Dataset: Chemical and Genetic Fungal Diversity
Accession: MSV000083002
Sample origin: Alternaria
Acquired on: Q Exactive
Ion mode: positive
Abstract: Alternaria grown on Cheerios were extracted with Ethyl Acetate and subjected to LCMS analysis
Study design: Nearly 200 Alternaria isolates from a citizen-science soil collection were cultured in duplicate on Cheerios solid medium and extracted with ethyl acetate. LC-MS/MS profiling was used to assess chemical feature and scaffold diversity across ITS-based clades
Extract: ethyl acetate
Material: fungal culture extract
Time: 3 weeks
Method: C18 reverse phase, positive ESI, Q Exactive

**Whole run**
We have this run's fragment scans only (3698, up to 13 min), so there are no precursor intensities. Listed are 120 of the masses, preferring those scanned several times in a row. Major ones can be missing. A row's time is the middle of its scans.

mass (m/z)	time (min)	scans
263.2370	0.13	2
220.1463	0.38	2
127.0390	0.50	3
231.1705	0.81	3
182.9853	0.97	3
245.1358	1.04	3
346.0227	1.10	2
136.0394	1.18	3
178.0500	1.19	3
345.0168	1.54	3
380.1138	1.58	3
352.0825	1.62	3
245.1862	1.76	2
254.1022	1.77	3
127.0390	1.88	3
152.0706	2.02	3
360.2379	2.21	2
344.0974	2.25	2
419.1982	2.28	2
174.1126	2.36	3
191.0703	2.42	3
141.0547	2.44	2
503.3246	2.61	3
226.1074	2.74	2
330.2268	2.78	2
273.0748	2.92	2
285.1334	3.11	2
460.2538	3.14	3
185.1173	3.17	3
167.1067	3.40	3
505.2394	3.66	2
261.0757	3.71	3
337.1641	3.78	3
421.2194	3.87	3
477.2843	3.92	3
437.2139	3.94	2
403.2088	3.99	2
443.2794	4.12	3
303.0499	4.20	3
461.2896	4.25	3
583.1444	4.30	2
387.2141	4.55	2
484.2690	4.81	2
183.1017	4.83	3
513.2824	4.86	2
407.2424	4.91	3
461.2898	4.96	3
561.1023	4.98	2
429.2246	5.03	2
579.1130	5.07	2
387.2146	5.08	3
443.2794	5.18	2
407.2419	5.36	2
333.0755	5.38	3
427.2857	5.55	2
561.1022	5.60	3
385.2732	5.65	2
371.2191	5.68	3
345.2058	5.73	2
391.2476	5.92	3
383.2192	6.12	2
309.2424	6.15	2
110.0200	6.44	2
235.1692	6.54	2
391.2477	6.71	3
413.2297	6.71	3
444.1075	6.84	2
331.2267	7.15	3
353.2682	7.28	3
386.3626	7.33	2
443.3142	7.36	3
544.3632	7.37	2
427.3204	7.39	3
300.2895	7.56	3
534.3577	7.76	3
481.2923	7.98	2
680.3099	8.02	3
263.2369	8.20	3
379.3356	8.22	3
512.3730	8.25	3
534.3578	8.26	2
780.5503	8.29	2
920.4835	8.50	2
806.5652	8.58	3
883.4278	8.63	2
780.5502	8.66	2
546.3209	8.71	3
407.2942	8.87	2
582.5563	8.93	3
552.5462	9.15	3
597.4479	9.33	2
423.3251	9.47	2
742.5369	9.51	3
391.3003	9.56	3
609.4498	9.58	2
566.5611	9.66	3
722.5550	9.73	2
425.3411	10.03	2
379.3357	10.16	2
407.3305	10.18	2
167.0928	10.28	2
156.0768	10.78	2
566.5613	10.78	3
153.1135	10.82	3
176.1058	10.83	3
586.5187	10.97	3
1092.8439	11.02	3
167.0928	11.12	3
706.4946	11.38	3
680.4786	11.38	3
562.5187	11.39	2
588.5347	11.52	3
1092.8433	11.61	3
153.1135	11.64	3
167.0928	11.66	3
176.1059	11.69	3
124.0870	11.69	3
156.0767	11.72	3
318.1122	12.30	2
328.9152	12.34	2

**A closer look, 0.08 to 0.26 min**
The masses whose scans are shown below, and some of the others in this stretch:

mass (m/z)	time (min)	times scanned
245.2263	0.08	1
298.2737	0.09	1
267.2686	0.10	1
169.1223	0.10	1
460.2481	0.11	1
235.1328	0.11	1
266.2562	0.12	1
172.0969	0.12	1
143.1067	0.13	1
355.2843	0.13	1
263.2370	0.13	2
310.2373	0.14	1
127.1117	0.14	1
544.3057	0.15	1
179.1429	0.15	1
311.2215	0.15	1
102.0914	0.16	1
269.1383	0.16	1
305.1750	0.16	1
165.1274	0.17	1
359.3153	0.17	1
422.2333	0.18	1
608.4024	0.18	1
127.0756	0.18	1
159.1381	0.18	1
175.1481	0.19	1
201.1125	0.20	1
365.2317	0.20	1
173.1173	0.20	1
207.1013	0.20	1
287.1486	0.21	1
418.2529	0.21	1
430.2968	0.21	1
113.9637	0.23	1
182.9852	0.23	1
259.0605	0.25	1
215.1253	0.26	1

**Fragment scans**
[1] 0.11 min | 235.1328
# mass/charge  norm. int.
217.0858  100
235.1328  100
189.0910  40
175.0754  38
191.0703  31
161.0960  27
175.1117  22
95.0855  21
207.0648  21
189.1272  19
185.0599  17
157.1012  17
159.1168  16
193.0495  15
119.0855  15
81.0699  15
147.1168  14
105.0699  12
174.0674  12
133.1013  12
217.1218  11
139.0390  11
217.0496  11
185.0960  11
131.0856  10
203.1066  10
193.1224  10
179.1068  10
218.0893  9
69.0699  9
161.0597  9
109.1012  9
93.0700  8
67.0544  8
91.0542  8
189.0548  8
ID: Ion formula C14H19O3+; adduct and structure open. Class: Pyrans.
Peak formulas, by exact mass:
  m/z 235.1328 C14H19O3+ precursor
  m/z 217.1218 C14H17O2+ (H2O lost)
  m/z 203.1066 C13H15O2+ (CH4O lost)
  m/z 193.1224 C12H17O2+ (C2H2O lost)
  m/z 191.0703 C11H11O3+ (C3H8 lost)
  m/z 189.1272 C13H17O+ (CH2O2 lost)
  m/z 189.0910 C12H13O2+ (C2H6O lost)
  m/z 185.0960 C13H13O+
  m/z 179.1068 C11H15O2+ (C3H4O lost)
  m/z 175.1117 C12H15O+ (C2H4O2 lost)
  m/z 175.0754 C11H11O2+ (C3H8O lost)
  m/z 174.0674 C11H10O2+•
  m/z 161.0960 C11H13O+ (C3H6O2 lost)
  m/z 161.0597 C10H9O2+ (C4H10O lost)
  m/z 159.1168 C12H15+ (C2H4O3 lost)
  m/z 157.1012 C12H13+ (C2H6O3 lost)
  m/z 147.1168 C11H15+ (C3H4O3 lost)
  m/z 139.0390 C7H7O3+ (C7H12 lost)
  m/z 133.1013 C10H13+
  m/z 131.0856 C10H11+
  m/z 119.0855 C9H11+
  m/z 109.1012 C8H13+
  m/z 105.0699 C8H9+
  m/z 95.0855 C7H11+
  m/z 93.0700 C7H9+
  m/z 91.0542 C7H7+
  m/z 81.0699 C6H9+
  m/z 69.0699 C5H9+
  m/z 67.0544 C5H7+
Chance of each structure for C14H18O3 [M+H]+:
  Phomenin B, CC=C(C)C=C(C)c1cc(OC)c(C)c(=O)o1, p=10%
  CC=C(C)C=C(C)c1oc(=O)cc(OC)c1C, p=7%
  other, p=83%

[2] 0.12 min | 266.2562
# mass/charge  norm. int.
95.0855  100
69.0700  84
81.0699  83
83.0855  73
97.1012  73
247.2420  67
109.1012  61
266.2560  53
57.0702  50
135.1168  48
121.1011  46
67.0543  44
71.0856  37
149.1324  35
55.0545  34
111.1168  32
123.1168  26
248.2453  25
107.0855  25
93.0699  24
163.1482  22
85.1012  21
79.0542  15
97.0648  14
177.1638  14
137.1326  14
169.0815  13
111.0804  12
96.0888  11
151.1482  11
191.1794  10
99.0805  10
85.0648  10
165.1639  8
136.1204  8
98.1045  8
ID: By mass alone: 85.1012 C6H13+, 71.0856 C5H11+, 57.0702 C4H9+, 55.0545 C4H7+.

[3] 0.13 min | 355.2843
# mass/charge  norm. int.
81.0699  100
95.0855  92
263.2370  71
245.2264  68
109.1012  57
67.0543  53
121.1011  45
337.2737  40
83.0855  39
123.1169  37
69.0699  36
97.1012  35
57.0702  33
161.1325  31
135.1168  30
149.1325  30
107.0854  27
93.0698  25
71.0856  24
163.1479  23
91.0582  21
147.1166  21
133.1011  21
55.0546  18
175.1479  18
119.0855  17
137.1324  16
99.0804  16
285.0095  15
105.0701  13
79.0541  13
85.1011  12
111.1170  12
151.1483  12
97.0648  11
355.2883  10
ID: Likely formula C21H38O4 ([M+H]+, ion C21H39O4+).
Peak formulas, by exact mass:
  m/z 355.2883 C21H39O4+ precursor
  m/z 337.2737 C21H37O3+ (H2O lost)
  m/z 263.2370 C18H31O+ (C3H8O3 lost)
  m/z 245.2264 C18H29+
  m/z 175.1479 C13H19+
  m/z 163.1479 C12H19+
  m/z 161.1325 C12H17+
  m/z 151.1483 C11H19+
  m/z 149.1325 C11H17+
  m/z 147.1166 C11H15+
  m/z 137.1324 C10H17+
  m/z 135.1168 C10H15+
  m/z 133.1011 C10H13+
  m/z 123.1169 C9H15+
  m/z 119.0855 C9H11+
  m/z 111.1170 C8H15+
  m/z 109.1012 C8H13+
  m/z 107.0854 C8H11+
  m/z 105.0701 C8H9+
  m/z 99.0804 C6H11O+
  m/z 97.1012 C7H13+
  m/z 97.0648 C6H9O+
  m/z 95.0855 C7H11+
  m/z 93.0698 C7H9+
  m/z 85.1011 C6H13+
  m/z 83.0855 C6H11+
  m/z 81.0699 C6H9+
  m/z 79.0541 C6H7+
  m/z 71.0856 C5H11+
  m/z 69.0699 C5H9+
  m/z 67.0543 C5H7+
  m/z 57.0702 C4H9+
  m/z 55.0546 C4H7+

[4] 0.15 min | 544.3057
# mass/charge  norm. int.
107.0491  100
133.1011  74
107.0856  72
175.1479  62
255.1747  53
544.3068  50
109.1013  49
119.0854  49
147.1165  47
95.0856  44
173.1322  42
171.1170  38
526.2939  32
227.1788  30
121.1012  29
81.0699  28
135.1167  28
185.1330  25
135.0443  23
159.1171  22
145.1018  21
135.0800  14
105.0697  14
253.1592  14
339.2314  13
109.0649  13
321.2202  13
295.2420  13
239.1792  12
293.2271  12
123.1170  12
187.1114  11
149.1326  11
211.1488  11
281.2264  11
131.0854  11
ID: Likely formula C34H41NO5 ([M+H]+, ion C34H42NO5+).
Peak formulas, by exact mass:
  m/z 544.3068 C34H42NO5+ precursor
  m/z 526.2939 C34H40NO4+ (H2O lost)
  m/z 339.2314 C23H31O2+
  m/z 321.2202 C23H29O+
  m/z 295.2420 C22H31+
  m/z 293.2271 C22H29+
  m/z 281.2264 C21H29+
  m/z 255.1747 C18H23O+
  m/z 253.1592 C18H21O+
  m/z 239.1792 C18H23+
  m/z 227.1788 C17H23+
  m/z 211.1488 C16H19+
  m/z 187.1114 C13H15O+
  m/z 185.1330 C14H17+
  m/z 175.1479 C13H19+
  m/z 173.1322 C13H17+
  m/z 171.1170 C13H15+
  m/z 159.1171 C12H15+
  m/z 149.1326 C11H17+
  m/z 147.1165 C11H15+
  m/z 145.1018 C11H13+
  m/z 135.1167 C10H15+
  m/z 135.0800 C9H11O+
  m/z 135.0443 C8H7O2+
  m/z 133.1011 C10H13+
  m/z 131.0854 C10H11+
  m/z 123.1170 C9H15+
  m/z 119.0854 C9H11+
  m/z 109.1013 C8H13+
  m/z 109.0649 C7H9O+
  m/z 107.0856 C8H11+
  m/z 107.0491 C7H7O+
  m/z 105.0697 C8H9+
  m/z 95.0856 C7H11+
  m/z 81.0699 C6H9+
Chance of each structure for C34H41NO5 [M+H]+:
  Phomapyrrolidone C, CC1=CC2(C)C(=C(C)C3C4CC(C)CC(C)C4C4Oc5ccc(cc5)CC5(O)N=C(O)C6(OC56)C(=O)C2C43)C1C, p=26%
  CC1=CC2(C)C(=C(C)C3C4CC(CO)CC(C)C4C4Oc5ccc(cc5)CC5C(=O)NC(=O)C5C(=O)C2C43)C1C, p=5%
  other, p=69%

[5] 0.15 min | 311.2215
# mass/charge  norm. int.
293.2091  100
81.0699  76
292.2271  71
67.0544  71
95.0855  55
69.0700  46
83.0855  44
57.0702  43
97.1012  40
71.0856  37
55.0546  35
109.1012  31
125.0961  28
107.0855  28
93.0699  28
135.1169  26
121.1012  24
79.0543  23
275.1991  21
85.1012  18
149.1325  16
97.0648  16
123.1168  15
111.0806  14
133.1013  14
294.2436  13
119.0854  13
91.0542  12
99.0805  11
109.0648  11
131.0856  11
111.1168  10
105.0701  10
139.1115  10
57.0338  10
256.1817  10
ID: Ion formula C18H31O4+; adduct and structure open.
Peak formulas, by exact mass:
  m/z 149.1325 C11H17+
  m/z 139.1115 C9H15O+
  m/z 135.1169 C10H15+
  m/z 133.1013 C10H13+
  m/z 131.0856 C10H11+
  m/z 125.0961 C8H13O+
  m/z 123.1168 C9H15+
  m/z 119.0854 C9H11+
  m/z 111.1168 C8H15+
  m/z 111.0806 C7H11O+
  m/z 109.1012 C8H13+
  m/z 109.0648 C7H9O+
  m/z 107.0855 C8H11+
  m/z 105.0701 C8H9+
  m/z 99.0805 C6H11O+
  m/z 97.1012 C7H13+
  m/z 97.0648 C6H9O+
  m/z 95.0855 C7H11+
  m/z 93.0699 C7H9+
  m/z 91.0542 C7H7+
  m/z 85.1012 C6H13+
  m/z 83.0855 C6H11+
  m/z 81.0699 C6H9+
  m/z 79.0543 C6H7+
  m/z 71.0856 C5H11+
  m/z 69.0700 C5H9+
  m/z 67.0544 C5H7+
  m/z 57.0702 C4H9+
  m/z 57.0338 C3H5O+
  m/z 55.0546 C4H7+

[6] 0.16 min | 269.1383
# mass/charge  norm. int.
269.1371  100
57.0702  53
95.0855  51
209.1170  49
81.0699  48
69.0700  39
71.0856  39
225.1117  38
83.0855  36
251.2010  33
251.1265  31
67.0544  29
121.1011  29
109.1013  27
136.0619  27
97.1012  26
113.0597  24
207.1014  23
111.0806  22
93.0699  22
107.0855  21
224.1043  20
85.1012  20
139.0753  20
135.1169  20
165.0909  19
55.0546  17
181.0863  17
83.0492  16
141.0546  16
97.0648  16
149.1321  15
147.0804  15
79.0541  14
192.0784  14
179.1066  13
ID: Ion formula C14H21O5+; adduct and structure open. This scan alone may not settle the call.
Peak formulas, by exact mass:
  m/z 269.1371 C14H21O5+ precursor
  m/z 225.1117 C12H17O4+ (C2H4O lost)
  m/z 224.1043 C12H16O4+•
  m/z 209.1170 C12H17O3+ (C2H4O2 lost)
  m/z 207.1014 C12H15O3+ (C2H6O2 lost)
  m/z 192.0784 C11H12O3+•
  m/z 181.0863 C10H13O3+ (C4H8O2 lost)
  m/z 179.1066 C11H15O2+ (C3H6O3 lost)
  m/z 165.0909 C10H13O2+
  m/z 149.1321 C11H17+
  m/z 147.0804 C10H11O+
  m/z 141.0546 C7H9O3+
  m/z 139.0753 C8H11O2+
  m/z 135.1169 C10H15+
  m/z 113.0597 C6H9O2+
  m/z 111.0806 C7H11O+
  m/z 109.1013 C8H13+
  m/z 107.0855 C8H11+
  m/z 97.1012 C7H13+
  m/z 97.0648 C6H9O+
  m/z 95.0855 C7H11+
  m/z 93.0699 C7H9+
  m/z 85.1012 C6H13+
  m/z 83.0855 C6H11+
  m/z 83.0492 C5H7O+
  m/z 81.0699 C6H9+
  m/z 79.0541 C6H7+
  m/z 71.0856 C5H11+
  m/z 69.0700 C5H9+
  m/z 67.0544 C5H7+
  m/z 57.0702 C4H9+
  m/z 55.0546 C4H7+

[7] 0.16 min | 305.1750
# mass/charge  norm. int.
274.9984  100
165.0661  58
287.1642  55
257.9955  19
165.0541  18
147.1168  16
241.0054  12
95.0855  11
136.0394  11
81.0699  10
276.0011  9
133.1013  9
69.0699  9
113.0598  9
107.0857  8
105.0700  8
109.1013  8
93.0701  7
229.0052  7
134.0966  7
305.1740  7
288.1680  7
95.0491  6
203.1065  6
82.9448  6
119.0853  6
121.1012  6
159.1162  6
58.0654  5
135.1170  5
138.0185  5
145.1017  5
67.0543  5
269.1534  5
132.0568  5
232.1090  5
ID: Best ion formula, uncertain: C18H25O4+. Much of the strong signal is not assigned to this ion.

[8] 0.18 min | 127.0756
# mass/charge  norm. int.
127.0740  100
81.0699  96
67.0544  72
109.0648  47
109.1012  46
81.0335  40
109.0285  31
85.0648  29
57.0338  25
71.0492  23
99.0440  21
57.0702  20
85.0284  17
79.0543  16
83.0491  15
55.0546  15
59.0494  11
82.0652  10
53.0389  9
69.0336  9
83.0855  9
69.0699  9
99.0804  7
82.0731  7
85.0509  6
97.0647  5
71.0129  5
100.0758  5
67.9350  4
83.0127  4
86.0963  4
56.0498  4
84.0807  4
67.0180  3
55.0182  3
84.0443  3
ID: Likely formula C7H10O2 ([M+H]+, ion C7H11O2+).
Peak formulas, by exact mass:
  m/z 127.0740 C7H11O2+ precursor
  m/z 109.0648 C7H9O+ (H2O lost)
  m/z 99.0804 C6H11O+ (CO lost)
  m/z 99.0440 C5H7O2+ (C2H4 lost)
  m/z 97.0647 C6H9O+ (CH2O lost)
  m/z 85.0648 C5H9O+ (C2H2O lost)
  m/z 85.0284 C4H5O2+ (C3H6 lost)
  m/z 83.0855 C6H11+ (CO2 lost)
  m/z 83.0491 C5H7O+ (C2H4O lost)
  m/z 83.0127 C4H3O2+ (C3H8 lost)
  m/z 81.0699 C6H9+ (CH2O2 lost)
  m/z 81.0335 C5H5O+ (C2H6O lost)
  m/z 79.0543 C6H7+ (CH4O2 lost)
  m/z 71.0492 C4H7O+ (C3H4O lost)
  m/z 71.0129 C3H3O2+ (C4H8 lost)
  m/z 69.0699 C5H9+ (C2H2O2 lost)
  m/z 69.0336 C4H5O+ (C3H6O lost)
  m/z 67.0544 C5H7+ (C2H4O2 lost)
  m/z 59.0494 C3H7O+ (C4H4O lost)
  m/z 57.0702 C4H9+ (C3H2O2 lost)
  m/z 57.0338 C3H5O+ (C4H6O lost)
  m/z 55.0546 C4H7+ (C3H4O2 lost)
  m/z 53.0389 C4H5+ (C3H6O2 lost)

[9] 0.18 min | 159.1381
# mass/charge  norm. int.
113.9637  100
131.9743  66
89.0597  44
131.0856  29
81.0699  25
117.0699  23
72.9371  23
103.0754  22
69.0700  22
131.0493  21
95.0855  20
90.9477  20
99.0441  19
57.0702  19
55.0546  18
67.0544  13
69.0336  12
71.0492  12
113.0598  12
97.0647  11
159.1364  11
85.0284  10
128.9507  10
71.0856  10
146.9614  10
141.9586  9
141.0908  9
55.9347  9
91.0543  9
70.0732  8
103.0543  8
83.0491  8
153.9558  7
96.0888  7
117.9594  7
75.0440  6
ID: Likely formula C9H18O2 ([M+H]+, ion C9H19O2+).

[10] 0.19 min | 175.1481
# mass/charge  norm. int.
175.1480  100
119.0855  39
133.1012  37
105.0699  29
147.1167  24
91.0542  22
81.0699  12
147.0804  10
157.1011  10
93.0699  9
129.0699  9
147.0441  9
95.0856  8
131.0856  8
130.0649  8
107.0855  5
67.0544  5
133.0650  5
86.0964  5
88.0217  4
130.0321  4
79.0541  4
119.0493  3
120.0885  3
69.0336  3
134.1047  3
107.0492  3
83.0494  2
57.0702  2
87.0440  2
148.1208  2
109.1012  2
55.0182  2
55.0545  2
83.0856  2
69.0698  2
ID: Neutral losses: C2H4 to 147.1167, C3H6 to 133.1012, C4H8 to 119.0855, C5H8 to 107.0855. By mass alone: 147.1167 C11H15+, 133.1012 C10H13+, 131.0856 C10H11+, 119.0855 C9H11+, 109.1012 C8H13+, 107.0855 C8H11+, 105.0699 C8H9+, 95.0856 C7H11+, 93.0699 C7H9+, 91.0542 C7H7+, 83.0856 C6H11+, 81.0699 C6H9+, 79.0541 C6H7+, 69.0698 C5H9+, 67.0544 C5H7+, 57.0702 C4H9+, 55.0545 C4H7+. Commonly read as 91.0542 (benzyl or tropylium), though other structures fit.

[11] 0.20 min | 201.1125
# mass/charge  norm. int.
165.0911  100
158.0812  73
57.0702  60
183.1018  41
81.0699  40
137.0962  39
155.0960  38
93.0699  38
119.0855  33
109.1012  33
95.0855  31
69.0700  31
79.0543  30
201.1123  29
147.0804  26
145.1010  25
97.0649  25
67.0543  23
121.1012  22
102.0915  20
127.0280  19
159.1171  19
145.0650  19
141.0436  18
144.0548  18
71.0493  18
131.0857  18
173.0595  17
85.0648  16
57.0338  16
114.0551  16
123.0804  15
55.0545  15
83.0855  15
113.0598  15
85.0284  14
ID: Likely formula C10H16O4 ([M+H]+, ion C10H17O4+).
Peak formulas, by exact mass:
  m/z 201.1123 C10H17O4+ precursor
  m/z 183.1018 C10H15O3+ (H2O lost)
  m/z 165.0911 C10H13O2+ (2 H2O lost)
  m/z 147.0804 C10H11O+ (3 H2O lost)
  m/z 137.0962 C9H13O+ (CH2O2 + H2O lost)
  m/z 123.0804 C8H11O+ (C2H6O3 lost)
  m/z 119.0855 C9H11+
  m/z 113.0598 C6H9O2+ (C4H8O2 lost)
  m/z 109.1012 C8H13+ (C2H4O4 lost)
  m/z 97.0649 C6H9O+
  m/z 95.0855 C7H11+
  m/z 93.0699 C7H9+
  m/z 85.0648 C5H9O+
  m/z 85.0284 C4H5O2+
  m/z 83.0855 C6H11+
  m/z 81.0699 C6H9+
  m/z 79.0543 C6H7+
  m/z 71.0493 C4H7O+
  m/z 69.0700 C5H9+
  m/z 67.0543 C5H7+
  m/z 57.0702 C4H9+
  m/z 57.0338 C3H5O+
  m/z 55.0545 C4H7+

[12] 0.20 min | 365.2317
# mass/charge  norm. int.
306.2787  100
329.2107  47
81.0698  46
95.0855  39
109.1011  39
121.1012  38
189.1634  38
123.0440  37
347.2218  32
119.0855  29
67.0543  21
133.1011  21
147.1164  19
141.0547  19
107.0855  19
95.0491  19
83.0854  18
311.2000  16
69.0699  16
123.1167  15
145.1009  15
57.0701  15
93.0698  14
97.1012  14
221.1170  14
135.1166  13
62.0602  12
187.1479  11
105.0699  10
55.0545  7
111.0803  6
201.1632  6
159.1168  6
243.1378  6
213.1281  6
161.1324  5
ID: Likely formula C21H32O5 ([M+H]+, ion C21H33O5+).
Peak formulas, by exact mass:
  m/z 347.2218 C21H31O4+ (H2O lost)
  m/z 329.2107 C21H29O3+ (2 H2O lost)
  m/z 311.2000 C21H27O2+ (3 H2O lost)
  m/z 221.1170 C13H17O3+
  m/z 201.1632 C15H21+
  m/z 189.1634 C14H21+
  m/z 187.1479 C14H19+
  m/z 161.1324 C12H17+
  m/z 159.1168 C12H15+
  m/z 147.1164 C11H15+
  m/z 145.1009 C11H13+
  m/z 141.0547 C7H9O3+
  m/z 135.1166 C10H15+
  m/z 133.1011 C10H13+
  m/z 123.1167 C9H15+
  m/z 123.0440 C7H7O2+
  m/z 119.0855 C9H11+
  m/z 111.0803 C7H11O+
  m/z 109.1011 C8H13+
  m/z 107.0855 C8H11+
  m/z 105.0699 C8H9+
  m/z 97.1012 C7H13+
  m/z 95.0855 C7H11+
  m/z 95.0491 C6H7O+
  m/z 93.0698 C7H9+
  m/z 83.0854 C6H11+
  m/z 81.0698 C6H9+
  m/z 69.0699 C5H9+
  m/z 67.0543 C5H7+
  m/z 57.0701 C4H9+
  m/z 55.0545 C4H7+

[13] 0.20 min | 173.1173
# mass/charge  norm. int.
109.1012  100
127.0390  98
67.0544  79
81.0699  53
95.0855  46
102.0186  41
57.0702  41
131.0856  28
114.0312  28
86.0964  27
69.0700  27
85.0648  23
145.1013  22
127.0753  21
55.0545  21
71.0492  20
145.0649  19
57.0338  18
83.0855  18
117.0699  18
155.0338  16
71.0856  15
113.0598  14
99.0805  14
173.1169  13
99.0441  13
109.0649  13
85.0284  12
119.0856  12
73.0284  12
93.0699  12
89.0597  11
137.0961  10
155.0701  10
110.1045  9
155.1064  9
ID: Neutral losses: C2H6O to 127.0753, 3 H2O to 119.0856, CH2O2 + H2O to 109.1012. By mass alone: 155.1064 C9H15O2+, 127.0753 C7H11O2+, 113.0598 C6H9O2+, 109.1012 C8H13+, 99.0805 C6H11O+, 99.0441 C5H7O2+, 95.0855 C7H11+, 89.0597 C4H9O2+, 85.0648 C5H9O+, 85.0284 C4H5O2+, 83.0855 C6H11+, 81.0699 C6H9+, 73.0284 C3H5O2+, 71.0856 C5H11+, 71.0492 C4H7O+, 69.0700 C5H9+, 67.0544 C5H7+, 57.0702 C4H9+, 57.0338 C3H5O+, 55.0545 C4H7+.

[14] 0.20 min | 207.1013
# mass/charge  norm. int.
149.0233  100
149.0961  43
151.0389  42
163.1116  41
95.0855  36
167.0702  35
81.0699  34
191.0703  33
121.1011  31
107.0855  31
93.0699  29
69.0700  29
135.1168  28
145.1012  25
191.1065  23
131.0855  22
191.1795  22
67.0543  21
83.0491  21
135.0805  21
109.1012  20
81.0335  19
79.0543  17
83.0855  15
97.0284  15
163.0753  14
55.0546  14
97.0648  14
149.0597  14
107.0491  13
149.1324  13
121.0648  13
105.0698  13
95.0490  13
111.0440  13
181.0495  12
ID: Likely formula C12H14O3 ([M+H]+, ion C12H15O3+).
Peak formulas, by exact mass:
  m/z 191.0703 C11H11O3+ (CH4 lost)
  m/z 167.0702 C9H11O3+ (C3H4 lost)
  m/z 163.1116 C11H15O+ (CO2 lost)
  m/z 163.0753 C10H11O2+ (C2H4O lost)
  m/z 151.0389 C8H7O3+ (C4H8 lost)
  m/z 149.0961 C10H13O+ (C2H2O2 lost)
  m/z 149.0597 C9H9O2+ (C3H6O lost)
  m/z 149.0233 C8H5O3+ (C4H10 lost)
  m/z 145.1012 C11H13+ (CH2O3 lost)
  m/z 135.1168 C10H15+ (C2O3 lost)
  m/z 135.0805 C9H11O+ (C3H4O2 lost)
  m/z 131.0855 C10H11+ (C2H4O3 lost)
  m/z 121.0648 C8H9O+ (C4H6O2 lost)
  m/z 111.0440 C6H7O2+ (C6H8O lost)
  m/z 109.1012 C8H13+ (C4H2O3 lost)
  m/z 107.0855 C8H11+
  m/z 107.0491 C7H7O+
  m/z 105.0698 C8H9+
  m/z 97.0648 C6H9O+
  m/z 97.0284 C5H5O2+
  m/z 95.0855 C7H11+
  m/z 95.0490 C6H7O+
  m/z 93.0699 C7H9+
  m/z 83.0855 C6H11+
  m/z 83.0491 C5H7O+
  m/z 81.0699 C6H9+
  m/z 81.0335 C5H5O+
  m/z 79.0543 C6H7+
  m/z 69.0700 C5H9+
  m/z 67.0543 C5H7+
  m/z 55.0546 C4H7+

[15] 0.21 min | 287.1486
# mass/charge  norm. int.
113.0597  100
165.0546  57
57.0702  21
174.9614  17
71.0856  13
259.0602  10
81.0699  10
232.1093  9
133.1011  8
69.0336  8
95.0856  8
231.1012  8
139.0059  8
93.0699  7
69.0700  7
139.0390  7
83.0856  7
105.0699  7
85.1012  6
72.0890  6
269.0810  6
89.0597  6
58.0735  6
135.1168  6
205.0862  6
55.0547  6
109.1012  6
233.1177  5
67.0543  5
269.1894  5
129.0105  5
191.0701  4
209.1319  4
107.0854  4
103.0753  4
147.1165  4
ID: [M+H]+ of C14H22O6; best candidate, uncertain: C=C(C)C(=O)OCCOCCOCCOC(=O)C(=C)C.
Peak formulas, by exact mass:
  m/z 233.1177 C14H17O3+ (3 H2O lost)
  m/z 205.0862 C12H13O3+
  m/z 191.0701 C11H11O3+
  m/z 147.1165 C11H15+
  m/z 139.0390 C7H7O3+
  m/z 135.1168 C10H15+
  m/z 133.1011 C10H13+
  m/z 113.0597 C6H9O2+
  m/z 109.1012 C8H13+
  m/z 107.0854 C8H11+
  m/z 105.0699 C8H9+
  m/z 103.0753 C5H11O2+
  m/z 95.0856 C7H11+
  m/z 93.0699 C7H9+
  m/z 89.0597 C4H9O2+
  m/z 85.1012 C6H13+
  m/z 83.0856 C6H11+
  m/z 81.0699 C6H9+
  m/z 71.0856 C5H11+
  m/z 69.0700 C5H9+
  m/z 69.0336 C4H5O+
  m/z 67.0543 C5H7+
  m/z 57.0702 C4H9+
  m/z 55.0547 C4H7+
Chance of each structure for C14H22O6 [M+H]+:
  C=C(C)C(=O)OCCOCCOCCOC(=O)C(=C)C, p=56%
  other, p=44%

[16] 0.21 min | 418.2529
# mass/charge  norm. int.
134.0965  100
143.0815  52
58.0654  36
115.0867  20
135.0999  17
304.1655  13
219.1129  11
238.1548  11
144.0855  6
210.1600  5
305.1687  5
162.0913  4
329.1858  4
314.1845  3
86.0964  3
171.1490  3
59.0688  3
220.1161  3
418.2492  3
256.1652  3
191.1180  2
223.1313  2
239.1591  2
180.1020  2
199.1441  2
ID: By mass alone: 143.0815 C6H11N2O2+, 134.0965 C9H12N+, 115.0867 C5H11N2O+, 58.0654 C3H8N+.

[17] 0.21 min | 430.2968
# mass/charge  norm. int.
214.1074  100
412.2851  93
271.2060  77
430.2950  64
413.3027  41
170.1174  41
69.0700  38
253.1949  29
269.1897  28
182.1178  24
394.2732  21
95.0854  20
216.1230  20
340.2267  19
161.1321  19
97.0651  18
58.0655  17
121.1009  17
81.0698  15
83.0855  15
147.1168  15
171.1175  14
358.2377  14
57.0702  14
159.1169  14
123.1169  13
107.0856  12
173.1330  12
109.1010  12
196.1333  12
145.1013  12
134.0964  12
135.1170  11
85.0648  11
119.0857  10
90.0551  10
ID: Likely CCC(C)c1c(O)c(C(=O)C2C3C(C)CC(C)CC3C=CC2C2(C)OC2C)c(O)n1C or a close isomer (C26H39NO4, [M+H]+).
Peak formulas, by exact mass:
  m/z 430.2950 C26H40NO4+ precursor
  m/z 412.2851 C26H38NO3+ (H2O lost)
  m/z 394.2732 C26H36NO2+ (2 H2O lost)
  m/z 358.2377 C22H32NO3+ (C4H8O lost)
  m/z 340.2267 C22H30NO2+ (C4H10O2 lost)
  m/z 271.2060 C19H27O+
  m/z 269.1897 C19H25O+
  m/z 253.1949 C19H25+
  m/z 216.1230 C10H18NO4+
  m/z 214.1074 C10H16NO4+
  m/z 196.1333 C11H18NO2+
  m/z 182.1178 C10H16NO2+
  m/z 173.1330 C13H17+
  m/z 171.1175 C13H15+
  m/z 170.1174 C9H16NO2+
  m/z 161.1321 C12H17+
  m/z 159.1169 C12H15+
  m/z 147.1168 C11H15+
  m/z 145.1013 C11H13+
  m/z 135.1170 C10H15+
  m/z 134.0964 C9H12N+
  m/z 123.1169 C9H15+
  m/z 119.0857 C9H11+
  m/z 109.1010 C8H13+
  m/z 107.0856 C8H11+
  m/z 97.0651 C6H9O+
  m/z 95.0854 C7H11+
  m/z 90.0551 C3H8NO2+
  m/z 85.0648 C5H9O+
  m/z 83.0855 C6H11+
  m/z 81.0698 C6H9+
  m/z 69.0700 C5H9+
  m/z 58.0655 C3H8N+
  m/z 57.0702 C4H9+
Chance of each structure for C26H39NO4 [M+H]+:
  CCC(C)c1c(O)c(C(=O)C2C3C(C)CC(C)CC3C=CC2C2(C)OC2C)c(O)n1C, p=23%
  Trichobotrysin A, CCC(C)C1C(=O)C(=C(O)C2C3C(C)CCCC3C=C(C)C2C2(C)OC2C)C(=O)N1C, p=3%
  other, p=74%

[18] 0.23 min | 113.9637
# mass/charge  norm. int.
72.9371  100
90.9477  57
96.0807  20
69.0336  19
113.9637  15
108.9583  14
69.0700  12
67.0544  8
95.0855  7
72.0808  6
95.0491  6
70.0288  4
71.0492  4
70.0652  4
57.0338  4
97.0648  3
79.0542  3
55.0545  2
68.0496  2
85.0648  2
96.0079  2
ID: Probably not a sample metabolite as such: iron adduct ion, FeC2H4NO+. This scan alone may not settle the call.

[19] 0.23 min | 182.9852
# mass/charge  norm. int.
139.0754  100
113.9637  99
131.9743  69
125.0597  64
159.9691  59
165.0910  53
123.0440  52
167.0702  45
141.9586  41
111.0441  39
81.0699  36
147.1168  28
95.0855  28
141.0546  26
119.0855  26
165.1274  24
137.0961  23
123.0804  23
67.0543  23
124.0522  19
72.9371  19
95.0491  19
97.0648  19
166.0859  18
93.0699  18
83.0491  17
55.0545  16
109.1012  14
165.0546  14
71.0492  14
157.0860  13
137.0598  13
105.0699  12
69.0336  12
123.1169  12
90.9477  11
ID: Probably not a sample metabolite as such: iron adduct ion, FeC5H7N2O2+.

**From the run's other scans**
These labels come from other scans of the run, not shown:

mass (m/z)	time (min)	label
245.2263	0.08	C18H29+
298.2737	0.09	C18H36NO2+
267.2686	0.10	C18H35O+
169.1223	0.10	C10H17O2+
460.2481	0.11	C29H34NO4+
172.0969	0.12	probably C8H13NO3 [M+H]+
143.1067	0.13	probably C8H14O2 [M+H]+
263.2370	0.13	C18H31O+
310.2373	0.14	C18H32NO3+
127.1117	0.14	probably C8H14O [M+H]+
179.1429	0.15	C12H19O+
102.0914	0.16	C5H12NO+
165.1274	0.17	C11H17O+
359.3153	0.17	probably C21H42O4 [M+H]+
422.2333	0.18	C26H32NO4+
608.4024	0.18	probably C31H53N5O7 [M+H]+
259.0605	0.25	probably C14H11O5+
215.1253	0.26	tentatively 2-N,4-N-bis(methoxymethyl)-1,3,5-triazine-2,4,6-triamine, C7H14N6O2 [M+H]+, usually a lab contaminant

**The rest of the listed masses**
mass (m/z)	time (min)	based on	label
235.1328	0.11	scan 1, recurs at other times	C14H19O3+ (perhaps background, or a peak's tail)
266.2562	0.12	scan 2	unknown
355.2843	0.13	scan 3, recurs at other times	probably C21H38O4 [M+H]+ (perhaps background, or a peak's tail)
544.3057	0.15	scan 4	probably C34H41NO5 [M+H]+
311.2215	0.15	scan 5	C18H31O4+
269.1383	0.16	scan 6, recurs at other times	probably C14H21O5+ (perhaps background, or a peak's tail)
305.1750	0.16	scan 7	tentatively C18H25O4+ (the spectrum may be mixed)
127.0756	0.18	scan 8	probably C7H10O2 [M+H]+
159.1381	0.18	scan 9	probably C9H18O2 [M+H]+
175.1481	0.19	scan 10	unknown
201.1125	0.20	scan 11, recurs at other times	probably C10H16O4 [M+H]+ (perhaps background, or a peak's tail)
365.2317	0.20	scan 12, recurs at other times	probably C21H32O5 [M+H]+ (perhaps background, or a peak's tail)
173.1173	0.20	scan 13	unknown
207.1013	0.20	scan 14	probably C12H14O3 [M+H]+
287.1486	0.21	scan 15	tentatively C=C(C)C(=O)OCCOCCOCCOC(=O)C(=C)C, C14H22O6 [M+H]+, usually a lab contaminant
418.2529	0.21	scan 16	unknown
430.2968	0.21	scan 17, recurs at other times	likely CCC(C)c1c(O)c(C(=O)C2C3C(C)CC(C)CC3C=CC2C2(C)OC2C)c(O)n1C or an isomer, C26H39NO4 [M+H]+ (perhaps background, or a peak's tail)
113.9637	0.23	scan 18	probably an iron adduct ion
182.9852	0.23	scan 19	probably an iron adduct ion